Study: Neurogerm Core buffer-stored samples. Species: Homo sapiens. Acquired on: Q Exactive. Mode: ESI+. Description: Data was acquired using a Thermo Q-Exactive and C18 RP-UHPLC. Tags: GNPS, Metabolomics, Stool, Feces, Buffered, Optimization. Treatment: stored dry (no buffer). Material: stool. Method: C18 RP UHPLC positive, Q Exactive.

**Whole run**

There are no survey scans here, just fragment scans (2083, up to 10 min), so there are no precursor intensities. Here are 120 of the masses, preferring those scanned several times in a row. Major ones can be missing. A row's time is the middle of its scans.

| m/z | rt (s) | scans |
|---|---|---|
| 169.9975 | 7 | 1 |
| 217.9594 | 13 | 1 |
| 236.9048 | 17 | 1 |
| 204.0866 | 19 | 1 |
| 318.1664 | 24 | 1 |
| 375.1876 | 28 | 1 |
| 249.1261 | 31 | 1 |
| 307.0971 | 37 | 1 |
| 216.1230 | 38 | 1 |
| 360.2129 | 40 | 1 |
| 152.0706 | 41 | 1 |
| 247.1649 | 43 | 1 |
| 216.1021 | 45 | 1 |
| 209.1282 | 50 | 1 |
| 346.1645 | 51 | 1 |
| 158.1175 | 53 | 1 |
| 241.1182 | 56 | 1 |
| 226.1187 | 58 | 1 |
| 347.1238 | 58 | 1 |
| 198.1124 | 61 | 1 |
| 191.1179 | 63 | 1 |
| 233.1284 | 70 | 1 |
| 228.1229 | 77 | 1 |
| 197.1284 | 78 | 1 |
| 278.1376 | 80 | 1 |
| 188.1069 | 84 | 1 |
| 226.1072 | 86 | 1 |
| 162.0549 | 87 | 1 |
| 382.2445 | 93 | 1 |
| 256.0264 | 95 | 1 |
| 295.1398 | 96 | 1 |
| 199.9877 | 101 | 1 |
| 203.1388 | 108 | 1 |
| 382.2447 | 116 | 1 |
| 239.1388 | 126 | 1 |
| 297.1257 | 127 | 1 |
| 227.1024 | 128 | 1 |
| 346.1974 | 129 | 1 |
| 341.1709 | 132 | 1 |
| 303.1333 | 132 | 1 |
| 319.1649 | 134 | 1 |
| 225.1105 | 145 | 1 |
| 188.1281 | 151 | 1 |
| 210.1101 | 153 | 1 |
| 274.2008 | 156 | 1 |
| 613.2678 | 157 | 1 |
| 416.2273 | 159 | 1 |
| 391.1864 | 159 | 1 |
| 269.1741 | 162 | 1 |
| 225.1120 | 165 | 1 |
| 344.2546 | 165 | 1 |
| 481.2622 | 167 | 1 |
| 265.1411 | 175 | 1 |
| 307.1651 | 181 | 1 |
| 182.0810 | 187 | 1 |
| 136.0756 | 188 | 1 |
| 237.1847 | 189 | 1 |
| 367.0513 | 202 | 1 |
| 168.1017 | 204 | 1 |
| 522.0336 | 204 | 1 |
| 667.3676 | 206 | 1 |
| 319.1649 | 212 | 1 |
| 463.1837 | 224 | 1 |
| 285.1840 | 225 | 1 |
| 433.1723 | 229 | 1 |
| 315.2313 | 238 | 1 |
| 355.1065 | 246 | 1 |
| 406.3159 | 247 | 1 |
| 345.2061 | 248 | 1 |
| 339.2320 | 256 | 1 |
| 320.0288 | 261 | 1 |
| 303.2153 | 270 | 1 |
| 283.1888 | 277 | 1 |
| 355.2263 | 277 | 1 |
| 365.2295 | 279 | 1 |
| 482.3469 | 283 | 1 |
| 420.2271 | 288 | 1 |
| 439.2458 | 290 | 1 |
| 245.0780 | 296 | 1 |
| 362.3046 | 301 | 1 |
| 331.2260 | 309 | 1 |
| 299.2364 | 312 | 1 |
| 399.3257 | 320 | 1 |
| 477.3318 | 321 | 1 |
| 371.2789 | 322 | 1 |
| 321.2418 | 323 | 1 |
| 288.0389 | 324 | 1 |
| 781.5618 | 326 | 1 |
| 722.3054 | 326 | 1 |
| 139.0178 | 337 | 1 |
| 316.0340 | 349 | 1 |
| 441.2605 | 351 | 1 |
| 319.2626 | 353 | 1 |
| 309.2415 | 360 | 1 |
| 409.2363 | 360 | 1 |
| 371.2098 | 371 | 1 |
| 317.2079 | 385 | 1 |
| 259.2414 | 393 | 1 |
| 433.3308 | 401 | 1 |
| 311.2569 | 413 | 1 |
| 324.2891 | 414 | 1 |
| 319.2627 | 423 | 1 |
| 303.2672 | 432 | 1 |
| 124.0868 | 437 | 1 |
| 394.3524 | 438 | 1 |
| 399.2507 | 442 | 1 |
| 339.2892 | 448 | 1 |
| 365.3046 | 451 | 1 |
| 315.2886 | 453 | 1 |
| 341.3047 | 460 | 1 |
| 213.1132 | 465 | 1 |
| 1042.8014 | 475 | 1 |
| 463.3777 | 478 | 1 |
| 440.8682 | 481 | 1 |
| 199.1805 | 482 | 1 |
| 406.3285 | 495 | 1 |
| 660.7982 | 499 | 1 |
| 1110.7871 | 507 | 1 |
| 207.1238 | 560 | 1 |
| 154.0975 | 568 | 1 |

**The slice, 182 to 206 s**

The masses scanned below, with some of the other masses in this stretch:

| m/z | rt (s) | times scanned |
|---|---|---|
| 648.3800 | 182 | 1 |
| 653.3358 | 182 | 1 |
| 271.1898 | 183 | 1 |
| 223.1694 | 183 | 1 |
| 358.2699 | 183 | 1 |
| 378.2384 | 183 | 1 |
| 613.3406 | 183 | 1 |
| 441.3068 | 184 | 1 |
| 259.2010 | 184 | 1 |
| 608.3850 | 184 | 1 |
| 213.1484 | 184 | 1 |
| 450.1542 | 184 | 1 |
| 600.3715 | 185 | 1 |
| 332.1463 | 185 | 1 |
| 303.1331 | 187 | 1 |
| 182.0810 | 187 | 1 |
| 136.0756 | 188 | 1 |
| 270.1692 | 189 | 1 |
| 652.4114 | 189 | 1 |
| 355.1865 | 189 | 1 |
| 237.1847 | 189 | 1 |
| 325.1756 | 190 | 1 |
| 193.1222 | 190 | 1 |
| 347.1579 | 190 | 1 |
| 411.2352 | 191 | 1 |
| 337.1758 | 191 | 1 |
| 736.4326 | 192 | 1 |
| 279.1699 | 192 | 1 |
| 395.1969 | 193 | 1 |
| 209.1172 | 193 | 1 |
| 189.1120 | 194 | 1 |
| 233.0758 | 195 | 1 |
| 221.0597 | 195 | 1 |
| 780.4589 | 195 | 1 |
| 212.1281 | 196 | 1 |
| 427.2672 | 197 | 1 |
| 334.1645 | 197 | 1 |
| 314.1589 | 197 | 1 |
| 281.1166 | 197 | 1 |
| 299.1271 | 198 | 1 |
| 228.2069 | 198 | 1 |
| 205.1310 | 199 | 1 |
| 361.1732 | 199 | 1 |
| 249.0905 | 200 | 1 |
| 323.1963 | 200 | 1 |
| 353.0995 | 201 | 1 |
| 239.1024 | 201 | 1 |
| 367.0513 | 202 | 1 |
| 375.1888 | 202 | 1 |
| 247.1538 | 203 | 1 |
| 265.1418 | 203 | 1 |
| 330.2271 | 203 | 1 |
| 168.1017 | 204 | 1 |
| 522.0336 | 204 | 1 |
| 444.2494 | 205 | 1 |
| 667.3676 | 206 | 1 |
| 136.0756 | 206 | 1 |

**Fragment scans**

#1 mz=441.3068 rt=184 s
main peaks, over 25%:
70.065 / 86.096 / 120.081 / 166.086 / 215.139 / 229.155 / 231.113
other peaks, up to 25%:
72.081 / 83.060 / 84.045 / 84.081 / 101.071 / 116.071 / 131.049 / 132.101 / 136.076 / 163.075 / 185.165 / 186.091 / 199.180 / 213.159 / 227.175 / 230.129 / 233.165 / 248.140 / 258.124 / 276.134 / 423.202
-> Ion C22H41N4O5+, likely [M+H]+ of C22H40N4O5; structure open.
Peak assignments: 70.065 C4H8N+; 72.081 C4H10N+; 83.060 C4H7N2+; 84.045 C4H6NO+; 84.081 C5H10N+; 86.096 C5H12N+; 116.071 C5H10NO2+; 120.081 C8H10N+; 131.049 C9H7O+; 136.076 C8H10NO+; 166.086 C9H12NO2+; 185.165 C10H21N2O+; 186.091 C12H12NO+; 199.180 C11H23N2O+; 213.159 C11H21N2O2+; 215.139 C10H19N2O3+; 227.175 C12H23N2O2+; 229.155 C11H21N2O3+; 230.129 C13H16N3O+; 231.113 C13H15N2O2+; 233.165 C14H21N2O+

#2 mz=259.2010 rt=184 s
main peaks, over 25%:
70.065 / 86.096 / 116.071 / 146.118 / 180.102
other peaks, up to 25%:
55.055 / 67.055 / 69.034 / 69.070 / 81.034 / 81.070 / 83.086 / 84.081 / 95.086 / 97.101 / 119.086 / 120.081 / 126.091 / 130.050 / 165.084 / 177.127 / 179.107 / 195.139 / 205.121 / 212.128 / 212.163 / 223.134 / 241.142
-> Ion C13H27N2O3+, likely [M+H]+ of C13H26N2O3; structure open. Class: Carboxylic acids and derivatives.
Peak assignments: 55.055 C4H7+; 67.055 C5H7+ loss of C8H20N2O3; 70.065 C4H8N+ loss of C9H19NO3; 81.070 C6H9+ loss of C7H18N2O3; 83.086 C6H11+ loss of C7H16N2O3; 84.081 C5H10N+ loss of C8H17NO3; 86.096 C5H12N+ loss of C8H15NO3; 95.086 C7H11+ loss of C6H16N2O3; 116.071 C5H10NO2+ loss of C8H17NO; 120.081 C8H10N+; 126.091 C7H12NO+ loss of C6H15NO2; 130.050 C5H8NO3+ loss of C8H19N; 146.118 C7H16NO2+ loss of C6H11NO; 177.127 C12H17O+

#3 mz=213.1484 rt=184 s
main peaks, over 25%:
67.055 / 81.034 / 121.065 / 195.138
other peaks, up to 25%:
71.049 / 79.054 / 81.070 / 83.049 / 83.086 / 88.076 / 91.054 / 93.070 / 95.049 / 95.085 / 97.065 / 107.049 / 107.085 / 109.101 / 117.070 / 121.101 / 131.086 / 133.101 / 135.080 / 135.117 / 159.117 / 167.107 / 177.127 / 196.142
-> Ion formula C12H21O3+; adduct and structure open.
Peak assignments: 67.055 C5H7+ loss of C7H14O3; 71.049 C4H7O+ loss of C8H14O2; 79.054 C6H7+ loss of C6H14O3; 81.034 C5H5O+ loss of C7H16O2; 81.070 C6H9+ loss of C6H12O3; 83.049 C5H7O+ loss of C7H14O2; 83.086 C6H11+ loss of C6H10O3; 91.054 C7H7+; 93.070 C7H9+ loss of C5H12O3; 95.049 C6H7O+ loss of C6H14O2; 95.085 C7H11+ loss of C5H10O3; 97.065 C6H9O+ loss of C6H12O2; 107.049 C7H7O+; 107.085 C8H11+ loss of C4H10O3; 109.101 C8H13+ loss of C4H8O3; 117.070 C9H9+; 121.101 C9H13+ loss of C3H8O3; 131.086 C10H11+; 133.101 C10H13+; 135.080 C9H11O+; 135.117 C10H15+ loss of C2H6O3; 159.117 C12H15+ loss of 3 H2O; 167.107 C10H15O2+ loss of C2H6O; 177.127 C12H17O+ loss of 2 H2O; 195.138 C12H19O2+ loss of H2O

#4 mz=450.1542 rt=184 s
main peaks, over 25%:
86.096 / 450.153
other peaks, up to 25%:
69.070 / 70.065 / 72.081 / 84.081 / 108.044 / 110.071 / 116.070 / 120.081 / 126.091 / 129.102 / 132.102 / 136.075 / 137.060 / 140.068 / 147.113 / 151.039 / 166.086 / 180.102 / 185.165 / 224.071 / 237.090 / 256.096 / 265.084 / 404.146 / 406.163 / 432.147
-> Ranked ion formulas (unconfirmed): C17H28N3O9S+ 0.52. The first would be C17H27N3O9S as [M+H]+. Assuming C17H28N3O9S+: assigned product ions: 406.163 C16H28N3O7S+, 265.084 C9H17N2O5S+, 185.165 C10H21N2O+, 180.102 C10H14NO2+, 166.086 C9H12NO2+, 151.039 C8H7O3+, 147.113 C6H15N2O2+, 137.060 C8H9O2+, 136.075 C8H10NO+, 132.102 C6H14NO2+, 129.102 C6H13N2O+, 126.091 C7H12NO+, 120.081 C8H10N+, 116.070 C5H10NO2+, 110.071 C5H8N3+, 108.044 C6H6NO+, 86.096 C5H12N+, 84.081 C5H10N+, 72.081 C4H10N+, 70.065 C4H8N+, 69.070 C5H9+. Precursor loses CO2 to 406.163.

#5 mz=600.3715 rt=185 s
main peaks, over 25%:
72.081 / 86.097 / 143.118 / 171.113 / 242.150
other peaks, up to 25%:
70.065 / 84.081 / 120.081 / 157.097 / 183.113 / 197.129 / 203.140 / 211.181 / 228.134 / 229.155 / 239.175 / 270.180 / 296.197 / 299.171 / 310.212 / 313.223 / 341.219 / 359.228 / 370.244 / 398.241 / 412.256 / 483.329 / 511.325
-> Ion C27H50N7O8+, likely [M+H]+ of C27H49N7O8; structure open.
Peak assignments: 70.065 C4H8N+; 72.081 C4H10N+; 84.081 C5H10N+; 86.097 C5H12N+; 120.081 C8H10N+; 143.118 C7H15N2O+; 157.097 C7H13N2O2+; 171.113 C8H15N2O2+; 183.113 C9H15N2O2+; 197.129 C10H17N2O2+; 203.140 C9H19N2O3+; 211.181 C12H23N2O+; 228.134 C10H18N3O3+; 229.155 C11H21N2O3+; 239.175 C13H23N2O2+; 242.150 C11H20N3O3+; 270.180 C13H24N3O3+; 296.197 C15H26N3O3+; 310.212 C16H28N3O3+; 313.223 C15H29N4O3+; 359.228 C16H31N4O5+; 398.241 C18H32N5O5+; 412.256 C19H34N5O5+ loss of C8H16N2O3; 483.329 C23H43N6O5+ loss of C4H7NO3

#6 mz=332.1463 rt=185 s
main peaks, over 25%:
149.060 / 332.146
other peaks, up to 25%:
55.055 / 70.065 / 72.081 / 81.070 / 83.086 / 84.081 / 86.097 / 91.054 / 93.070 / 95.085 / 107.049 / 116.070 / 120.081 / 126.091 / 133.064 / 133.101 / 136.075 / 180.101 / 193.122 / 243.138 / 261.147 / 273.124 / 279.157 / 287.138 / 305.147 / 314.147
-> Ion C16H23NNaO5+, likely [M+Na]+ of C16H23NO5; structure open. This ion alone may not settle the call.
Peak assignments: 55.055 C4H7+; 70.065 C4H8N+; 72.081 C4H10N+; 81.070 C6H9+; 83.086 C6H11+; 84.081 C5H10N+; 86.097 C5H12N+; 91.054 C7H7+; 93.070 C7H9+; 95.085 C7H11+; 107.049 C7H7O+; 116.070 C5H10NO2+; 120.081 C8H10N+; 126.091 C7H12NO+; 133.064 C9H9O+ loss of C7H14NNaO4; 133.101 C10H13+ loss of C6H10NNaO5; 136.075 C8H10NO+ loss of C8H13NaO4; 149.060 C9H9O2+ loss of C7H14NNaO3; 180.101 C10H14NO2+ loss of C6H9NaO3; 193.122 C12H17O2+ loss of C4H6NNaO3; 243.138 C16H19O2+; 261.147 C14H22NaO3+ loss of C2HNO2; 332.146 C16H23NNaO5+ (precursor)

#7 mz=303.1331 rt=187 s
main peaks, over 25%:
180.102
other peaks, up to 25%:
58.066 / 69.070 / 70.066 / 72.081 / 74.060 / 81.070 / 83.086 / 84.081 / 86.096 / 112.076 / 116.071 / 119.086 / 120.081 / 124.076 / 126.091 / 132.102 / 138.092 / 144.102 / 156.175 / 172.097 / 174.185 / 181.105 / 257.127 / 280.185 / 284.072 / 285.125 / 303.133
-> Ion C16H19N2O4+, likely [M+H]+ of C16H18N2O4; structure open.
Peak assignments: 58.066 C3H8N+; 69.070 C5H9+; 70.066 C4H8N+; 74.060 C3H8NO+; 81.070 C6H9+; 84.081 C5H10N+; 86.096 C5H12N+; 112.076 C6H10NO+ loss of C10H9NO3; 120.081 C8H10N+ loss of C8H9NO4; 124.076 C7H10NO+ loss of C9H9NO3; 132.102 C6H14NO2+ loss of C10H5NO2; 138.092 C8H12NO+ loss of C8H7NO3; 144.102 C7H14NO2+ loss of C9H5NO2; 180.102 C10H14NO2+ loss of C6H5NO2; 285.125 C16H17N2O3+ loss of H2O; 303.133 C16H19N2O4+ (precursor)

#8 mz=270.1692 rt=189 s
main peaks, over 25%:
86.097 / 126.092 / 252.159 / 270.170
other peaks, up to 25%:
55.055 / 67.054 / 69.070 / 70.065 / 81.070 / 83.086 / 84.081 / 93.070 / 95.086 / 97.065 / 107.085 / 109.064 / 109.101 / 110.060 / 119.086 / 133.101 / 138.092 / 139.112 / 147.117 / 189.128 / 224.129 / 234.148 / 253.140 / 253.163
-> Ion formula C14H24NO4+; adduct and structure open.
Peak assignments: 55.055 C4H7+; 67.054 C5H7+; 69.070 C5H9+; 70.065 C4H8N+; 81.070 C6H9+ loss of C8H15NO4; 83.086 C6H11+ loss of C8H13NO4; 84.081 C5H10N+ loss of C9H14O4; 86.097 C5H12N+ loss of C9H12O4; 93.070 C7H9+ loss of C7H15NO4; 95.086 C7H11+ loss of C7H13NO4; 97.065 C6H9O+ loss of C8H15NO3; 107.085 C8H11+ loss of C6H13NO4; 109.064 C7H9O+ loss of C7H15NO3; 109.101 C8H13+ loss of C6H11NO4; 110.060 C6H8NO+ loss of C8H16O3; 119.086 C9H11+ loss of C5H13NO4; 126.092 C7H12NO+ loss of C7H12O3; 133.101 C10H13+ loss of C4H11NO4; 138.092 C8H12NO+ loss of C6H12O3; 147.117 C11H15+ loss of C3H9NO4; 189.128 C13H17O+; 224.129 C12H18NO3+ loss of C2H6O; 234.148 C14H20NO2+ loss of 2 H2O; 252.159 C14H22NO3+ loss of H2O; 270.170 C14H24NO4+ (precursor)

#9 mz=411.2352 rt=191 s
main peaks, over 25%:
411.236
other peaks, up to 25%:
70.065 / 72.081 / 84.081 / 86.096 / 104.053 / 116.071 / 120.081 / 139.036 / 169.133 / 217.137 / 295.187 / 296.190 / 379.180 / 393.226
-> Precursor loses H2O to 393.226. Fragments with one fitting formula: 120.081 C8H10N+, 116.071 C5H10NO2+, 86.096 C5H12N+, 72.081 C4H10N+, 70.065 C4H8N+.

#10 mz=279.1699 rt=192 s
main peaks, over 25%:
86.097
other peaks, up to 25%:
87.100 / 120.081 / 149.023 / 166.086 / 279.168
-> [M+H]+ of C15H22N2O3; probably H-Leu-Phe-OH, CC(C)CC(N)C(=O)NC(Cc1ccccc1)C(=O)O or a near isomer. Class: Carboxylic acids and derivatives.
Peak assignments: 86.097 C5H12N+ loss of C10H11NO3; 120.081 C8H10N+ loss of C7H13NO3; 166.086 C9H12NO2+ loss of C6H11NO; 279.168 C15H23N2O3+ (precursor)
Chance of each structure for C15H22N2O3 [M+H]+: H-Leu-Phe-OH, CC(C)CC(N)C(=O)NC(Cc1ccccc1)C(=O)O 26%; H-Ile-Phe, CCC(C)C(N)C(=O)NC(Cc1ccccc1)C(=O)O 6%; not listed 68%

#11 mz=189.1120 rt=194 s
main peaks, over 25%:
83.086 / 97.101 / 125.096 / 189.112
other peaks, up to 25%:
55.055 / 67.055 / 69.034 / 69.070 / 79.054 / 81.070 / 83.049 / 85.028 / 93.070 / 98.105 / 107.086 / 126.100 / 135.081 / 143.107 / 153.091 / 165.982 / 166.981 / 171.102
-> [M+H]+, C9H16O4, O=C(O)CCCCCCCC(=O)O, Azelaic acid [level 2] In shorthand, FA 9:1;O2. Compound class: Fatty Acyls.
Peak assignments: 55.055 C4H7+ loss of C5H10O4; 67.055 C5H7+ loss of C4H10O4; 69.034 C4H5O+ loss of C5H12O3; 69.070 C5H9+ loss of C4H8O4; 79.054 C6H7+; 81.070 C6H9+ loss of C3H8O4; 83.049 C5H7O+ loss of C4H10O3; 83.086 C6H11+ loss of C3H6O4; 93.070 C7H9+; 97.101 C7H13+ loss of C2H4O4; 107.086 C8H11+; 125.096 C8H13O+ loss of CH2O2 + H2O; 135.081 C9H11O+ loss of 3 H2O; 143.107 C8H15O2+ loss of CH2O2; 153.091 C9H13O2+ loss of 2 H2O; 171.102 C9H15O3+ loss of H2O; 189.112 C9H17O4+ (precursor)

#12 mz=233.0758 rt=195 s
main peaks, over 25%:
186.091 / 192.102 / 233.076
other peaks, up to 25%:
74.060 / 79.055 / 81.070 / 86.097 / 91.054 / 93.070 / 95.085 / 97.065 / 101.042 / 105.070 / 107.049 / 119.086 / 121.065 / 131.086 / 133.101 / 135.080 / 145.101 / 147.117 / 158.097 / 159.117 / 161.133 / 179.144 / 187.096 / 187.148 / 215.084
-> Elutes with scan 11, and the two masses fit one molecule, C9H16O4, as [M+H]+ there and [M+2Na-H]+ here. Going by this scan only: Fragments with one fitting formula: 158.097 C11H12N+, 145.101 C11H13+, 133.101 C10H13+, 131.086 C10H11+, 121.065 C8H9O+, 119.086 C9H11+, 107.049 C7H7O+, 105.070 C8H9+, 93.070 C7H9+, 91.054 C7H7+, 81.070 C6H9+, 79.055 C6H7+, 74.060 C3H8NO+. Often a marker: 91.054 (benzyl or tropylium); isomers are possible.

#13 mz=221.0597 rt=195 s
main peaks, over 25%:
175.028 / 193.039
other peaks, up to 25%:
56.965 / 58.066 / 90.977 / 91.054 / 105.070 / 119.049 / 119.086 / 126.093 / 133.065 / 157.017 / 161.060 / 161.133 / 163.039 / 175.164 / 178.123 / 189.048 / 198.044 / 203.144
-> Fragments with one fitting formula: 58.066 C3H8N+.

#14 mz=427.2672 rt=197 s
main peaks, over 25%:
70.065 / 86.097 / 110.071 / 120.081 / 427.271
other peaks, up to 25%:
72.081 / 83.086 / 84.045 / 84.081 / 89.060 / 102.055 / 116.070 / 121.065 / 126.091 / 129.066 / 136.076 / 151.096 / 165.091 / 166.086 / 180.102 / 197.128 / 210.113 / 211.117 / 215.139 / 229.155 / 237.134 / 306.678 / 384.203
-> Fragments with one fitting formula: 136.076 C8H10NO+, 129.066 C5H9N2O2+, 126.091 C7H12NO+, 121.065 C8H9O+, 120.081 C8H10N+, 116.070 C5H10NO2+, 110.071 C5H8N3+, 102.055 C4H8NO2+, 89.060 C4H9O2+, 86.097 C5H12N+, 84.081 C5H10N+, 84.045 C4H6NO+, 83.086 C6H11+, 72.081 C4H10N+, 70.065 C4H8N+. Often a marker: 120.081 (phenylalanine immonium), 110.071 (histidine immonium), 89.060 (polyethylene glycol unit); isomers are possible.

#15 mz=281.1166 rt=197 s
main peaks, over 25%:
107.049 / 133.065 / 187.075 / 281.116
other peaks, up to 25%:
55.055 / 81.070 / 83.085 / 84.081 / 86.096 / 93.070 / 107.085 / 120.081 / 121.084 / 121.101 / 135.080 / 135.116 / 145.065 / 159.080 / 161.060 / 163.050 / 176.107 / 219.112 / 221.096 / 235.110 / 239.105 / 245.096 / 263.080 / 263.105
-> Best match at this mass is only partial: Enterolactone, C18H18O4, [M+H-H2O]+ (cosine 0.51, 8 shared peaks). Precursor loses H2O to 263.105. Fragments with one fitting formula: 120.081 C8H10N+, 107.049 C7H7O+, 86.096 C5H12N+. Often a marker: 120.081 (phenylalanine immonium); isomers are possible.

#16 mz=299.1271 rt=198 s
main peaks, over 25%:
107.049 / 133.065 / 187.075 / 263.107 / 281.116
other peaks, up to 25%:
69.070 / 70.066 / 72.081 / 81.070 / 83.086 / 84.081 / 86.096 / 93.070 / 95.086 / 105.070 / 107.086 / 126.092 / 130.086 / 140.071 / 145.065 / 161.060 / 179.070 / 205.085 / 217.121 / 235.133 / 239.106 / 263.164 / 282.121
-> Precursor loses H2O to 281.116, 2 H2O to 263.107. Fragments with one fitting formula: 140.071 C7H10NO2+, 130.086 C6H12NO2+, 126.092 C7H12NO+, 107.086 C8H11+, 107.049 C7H7O+, 105.070 C8H9+, 95.086 C7H11+, 93.070 C7H9+, 86.096 C5H12N+, 84.081 C5H10N+, 83.086 C6H11+, 81.070 C6H9+, 72.081 C4H10N+, 70.066 C4H8N+, 69.070 C5H9+. Often a marker: 84.081 (lysine or pipecolate immonium); isomers are possible.

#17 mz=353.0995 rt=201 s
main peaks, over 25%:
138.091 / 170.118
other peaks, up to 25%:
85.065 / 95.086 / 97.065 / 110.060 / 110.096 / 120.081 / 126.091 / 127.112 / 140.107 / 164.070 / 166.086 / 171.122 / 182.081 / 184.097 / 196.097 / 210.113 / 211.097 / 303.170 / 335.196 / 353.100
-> Ranked ion formulas (unconfirmed): C12H21N2O8S+ 0.10. Fragments with one fitting formula: 170.118 C9H16NO2+, 140.107 C8H14NO+, 138.091 C8H12NO+, 127.112 C8H15O+, 110.096 C7H12N+, 110.060 C6H8NO+, 95.086 C7H11+.

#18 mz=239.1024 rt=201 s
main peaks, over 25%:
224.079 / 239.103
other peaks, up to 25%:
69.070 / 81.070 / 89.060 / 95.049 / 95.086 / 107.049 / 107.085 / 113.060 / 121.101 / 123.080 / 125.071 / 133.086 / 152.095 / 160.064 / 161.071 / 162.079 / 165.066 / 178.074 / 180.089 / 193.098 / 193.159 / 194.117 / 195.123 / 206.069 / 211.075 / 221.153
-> Ion C11H15N2O4+, likely [M+H]+ of C11H14N2O4; structure open.
Peak assignments: 69.070 C5H9+ loss of C6H6N2O4; 89.060 C4H9O2+ loss of C7H6N2O2; 95.049 C6H7O+ loss of C5H8N2O3; 95.086 C7H11+ loss of C4H4N2O4; 121.101 C9H13+ loss of C2H2N2O4; 123.080 C8H11O+ loss of C3H4N2O3; 125.071 C6H9N2O+ loss of C5H6O3; 161.071 C9H9N2O+ loss of C2H6O3; 162.079 C9H10N2O+•; 165.066 C8H9N2O2+ loss of C3H6O2; 180.089 C9H12N2O2+•; 193.098 C10H13N2O2+ loss of CH2O2; 206.069 C10H10N2O3+•; 224.079 C10H12N2O4+•; 239.103 C11H15N2O4+ (precursor)

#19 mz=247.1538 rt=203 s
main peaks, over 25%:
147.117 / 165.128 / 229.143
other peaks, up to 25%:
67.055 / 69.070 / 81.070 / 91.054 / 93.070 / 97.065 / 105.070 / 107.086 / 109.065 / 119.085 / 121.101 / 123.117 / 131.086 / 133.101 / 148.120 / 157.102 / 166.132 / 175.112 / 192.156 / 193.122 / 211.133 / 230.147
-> Ion C12H23O5+, likely [M+H]+ of C12H22O5; structure open.
Peak assignments: 67.055 C5H7+ loss of C7H16O5; 81.070 C6H9+ loss of C6H14O5; 91.054 C7H7+; 97.065 C6H9O+ loss of C6H14O4; 105.070 C8H9+; 107.086 C8H11+; 119.085 C9H11+; 121.101 C9H13+; 123.117 C9H15+ loss of C3H8O5; 133.101 C10H13+; 147.117 C11H15+; 157.102 C12H13+; 165.128 C11H17O+; 175.112 C12H15O+; 193.122 C12H17O2+ loss of 3 H2O; 211.133 C12H19O3+ loss of 2 H2O; 229.143 C12H21O4+ loss of H2O
Chance of each structure for C12H22O5 [M+H]+: 3-hydroxydodecanedioic acid, O=C(O)CCCCCCCCC(O)CC(=O)O 43%; 6-hydroxydodecanedioic acid, O=C(O)CCCCCC(O)CCCCC(=O)O 8%; 5-hydroxydodecanedioic acid, O=C(O)CCCCCCC(O)CCCC(=O)O 5%; not listed 44%

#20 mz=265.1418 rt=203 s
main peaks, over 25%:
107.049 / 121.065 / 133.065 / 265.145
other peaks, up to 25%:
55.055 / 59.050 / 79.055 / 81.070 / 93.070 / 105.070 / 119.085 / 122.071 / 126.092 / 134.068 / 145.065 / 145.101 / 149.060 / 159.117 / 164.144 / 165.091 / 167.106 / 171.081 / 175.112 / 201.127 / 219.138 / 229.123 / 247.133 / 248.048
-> Ion formula C15H21O4+; adduct and structure open.
Peak assignments: 55.055 C4H7+; 81.070 C6H9+ loss of C9H12O4; 93.070 C7H9+ loss of C8H12O4; 105.070 C8H9+ loss of C7H12O4; 107.049 C7H7O+ loss of C8H14O3; 121.065 C8H9O+ loss of C7H12O3; 133.065 C9H9O+ loss of C6H12O3; 145.065 C10H9O+ loss of C5H12O3; 159.117 C12H15+ loss of C3H6O4; 165.091 C10H13O2+ loss of C5H8O2; 167.106 C10H15O2+ loss of C5H6O2; 171.081 C12H11O+; 201.127 C14H17O+ loss of CH2O2 + H2O; 219.138 C14H19O2+ loss of CH2O2; 229.123 C15H17O2+ loss of 2 H2O; 247.133 C15H19O3+ loss of H2O; 265.145 C15H21O4+ (precursor)

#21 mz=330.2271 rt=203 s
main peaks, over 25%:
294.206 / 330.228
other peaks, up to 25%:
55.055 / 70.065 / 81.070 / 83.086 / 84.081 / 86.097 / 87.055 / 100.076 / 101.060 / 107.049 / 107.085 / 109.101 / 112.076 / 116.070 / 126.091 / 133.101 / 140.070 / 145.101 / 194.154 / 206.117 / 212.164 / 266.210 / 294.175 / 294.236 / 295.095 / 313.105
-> Best ion formula, uncertain: C17H32NO5+.
Peak assignments: 55.055 C4H7+; 70.065 C4H8N+; 81.070 C6H9+; 83.086 C6H11+; 84.081 C5H10N+; 86.097 C5H12N+; 100.076 C5H10NO+; 101.060 C5H9O2+; 107.049 C7H7O+; 107.085 C8H11+; 109.101 C8H13+; 112.076 C6H10NO+; 116.070 C5H10NO2+; 126.091 C7H12NO+; 133.101 C10H13+; 140.070 C7H10NO2+ loss of C10H22O3; 145.101 C11H13+; 194.154 C12H20NO+ loss of C5H12O4; 212.164 C12H22NO2+ loss of C5H10O3; 294.206 C17H28NO3+ loss of 2 H2O; 330.228 C17H32NO5+ (precursor)

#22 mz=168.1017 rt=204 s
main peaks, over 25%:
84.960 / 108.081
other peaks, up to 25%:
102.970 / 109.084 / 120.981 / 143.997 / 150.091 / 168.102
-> Ion C9H14NO2+, likely [M+H]+ of C9H13NO2; structure open.
Peak assignments: 108.081 C7H10N+ loss of C2H4O2; 150.091 C9H12NO+ loss of H2O; 168.102 C9H14NO2+ (precursor)

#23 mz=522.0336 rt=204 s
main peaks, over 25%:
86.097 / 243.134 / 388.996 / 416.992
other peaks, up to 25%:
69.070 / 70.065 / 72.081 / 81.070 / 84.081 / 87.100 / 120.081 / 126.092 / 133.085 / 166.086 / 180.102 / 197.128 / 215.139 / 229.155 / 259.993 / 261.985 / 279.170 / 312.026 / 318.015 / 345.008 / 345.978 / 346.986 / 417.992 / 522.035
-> Fragments with one fitting formula: 126.092 C7H12NO+, 120.081 C8H10N+, 86.097 C5H12N+, 72.081 C4H10N+, 70.065 C4H8N+. Often a marker: 120.081 (phenylalanine immonium), 86.097 (leucine or isoleucine immonium), 70.065 (proline immonium); isomers are possible.

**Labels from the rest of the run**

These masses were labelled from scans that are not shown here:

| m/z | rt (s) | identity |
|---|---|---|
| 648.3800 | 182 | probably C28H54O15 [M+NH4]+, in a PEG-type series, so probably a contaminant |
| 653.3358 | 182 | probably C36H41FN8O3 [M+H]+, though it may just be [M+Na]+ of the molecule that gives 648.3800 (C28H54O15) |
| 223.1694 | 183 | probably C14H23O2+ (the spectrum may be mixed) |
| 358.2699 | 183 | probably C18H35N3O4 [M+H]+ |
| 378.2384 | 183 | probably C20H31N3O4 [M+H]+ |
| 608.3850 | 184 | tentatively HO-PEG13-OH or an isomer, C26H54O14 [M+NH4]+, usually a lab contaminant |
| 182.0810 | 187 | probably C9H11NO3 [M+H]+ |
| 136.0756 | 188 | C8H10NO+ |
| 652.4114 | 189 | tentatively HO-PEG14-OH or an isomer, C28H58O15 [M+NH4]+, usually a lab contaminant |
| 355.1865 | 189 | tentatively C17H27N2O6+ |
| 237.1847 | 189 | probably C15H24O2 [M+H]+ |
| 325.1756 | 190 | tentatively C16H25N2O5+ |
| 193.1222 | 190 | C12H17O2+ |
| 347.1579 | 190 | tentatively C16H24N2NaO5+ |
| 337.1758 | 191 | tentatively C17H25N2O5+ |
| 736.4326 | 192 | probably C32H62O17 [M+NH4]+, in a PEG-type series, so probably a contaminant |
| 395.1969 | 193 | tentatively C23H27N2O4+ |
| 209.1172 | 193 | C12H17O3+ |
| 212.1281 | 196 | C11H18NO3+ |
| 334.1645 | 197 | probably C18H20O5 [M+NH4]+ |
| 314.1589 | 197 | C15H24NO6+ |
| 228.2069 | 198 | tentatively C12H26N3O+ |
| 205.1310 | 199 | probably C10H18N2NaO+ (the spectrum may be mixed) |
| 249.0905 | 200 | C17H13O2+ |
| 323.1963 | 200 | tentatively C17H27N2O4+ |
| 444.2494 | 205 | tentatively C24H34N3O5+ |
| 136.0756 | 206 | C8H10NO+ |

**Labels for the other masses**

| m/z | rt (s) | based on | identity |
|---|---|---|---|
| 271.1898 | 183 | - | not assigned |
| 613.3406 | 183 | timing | probably [M+Na]+ of the molecule that gives 608.3850 (tentatively HO-PEG13-OH or an isomer), usually a lab contaminant |
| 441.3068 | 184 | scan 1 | probably C22H40N4O5 [M+H]+ |
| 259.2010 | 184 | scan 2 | probably C13H26N2O3 [M+H]+ |
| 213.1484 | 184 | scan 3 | C12H21O3+ |
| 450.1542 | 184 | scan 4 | not assigned |
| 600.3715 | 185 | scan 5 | probably C27H49N7O8 [M+H]+ |
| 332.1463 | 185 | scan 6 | probably C16H23NO5 [M+Na]+ |
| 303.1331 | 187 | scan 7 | probably C16H18N2O4 [M+H]+ |
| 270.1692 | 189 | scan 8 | C14H24NO4+ |
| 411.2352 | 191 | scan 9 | not assigned |
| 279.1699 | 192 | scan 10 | likely H-Leu-Phe-OH or an isomer, C15H22N2O3 [M+H]+ |
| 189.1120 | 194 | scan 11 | putatively Azelaic acid, C9H16O4 [M+H]+ |
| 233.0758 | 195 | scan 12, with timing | probably [M+2Na-H]+ of the molecule that gives 189.1120 (putatively Azelaic acid) |
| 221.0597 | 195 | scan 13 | not assigned |
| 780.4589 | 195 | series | probably an ethoxylated polymer, in a series with steps of C2H4O |
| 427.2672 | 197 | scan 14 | not assigned |
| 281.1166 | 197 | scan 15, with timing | probably [M+H-2H2O]+ of the molecule that gives 334.1645 (C18H20O5) |
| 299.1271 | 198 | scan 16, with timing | probably [M+H-H2O]+ of the molecule that gives 334.1645 (C18H20O5) |
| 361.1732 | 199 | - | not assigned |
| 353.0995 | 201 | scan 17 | not assigned |
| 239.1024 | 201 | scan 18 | probably C11H14N2O4 [M+H]+ |
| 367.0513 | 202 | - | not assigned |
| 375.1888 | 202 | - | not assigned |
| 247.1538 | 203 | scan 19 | probably C12H22O5 [M+H]+ |
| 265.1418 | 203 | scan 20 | C15H21O4+ |
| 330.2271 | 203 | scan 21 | tentatively C17H32NO5+ |
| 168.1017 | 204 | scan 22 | probably C9H13NO2 [M+H]+ |
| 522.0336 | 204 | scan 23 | not assigned |
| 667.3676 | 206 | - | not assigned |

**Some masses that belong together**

- At 184 s, 2 masses probably come from one molecule, tentatively HO-PEG13-OH or an isomer (C26H54O14), usually a lab contaminant: 608.3850 [M+NH4]+ and 613.3406 [M+Na]+.
- At 194 s, 2 masses probably come from one molecule, putatively Azelaic acid (C9H16O4): 189.1120 [M+H]+ and 233.0758 [M+2Na-H]+.
- At 197 s, 3 masses probably come from one molecule, C18H20O5: 334.1645 [M+NH4]+, 299.1271 [M+H-H2O]+ and 281.1166 [M+H-2H2O]+.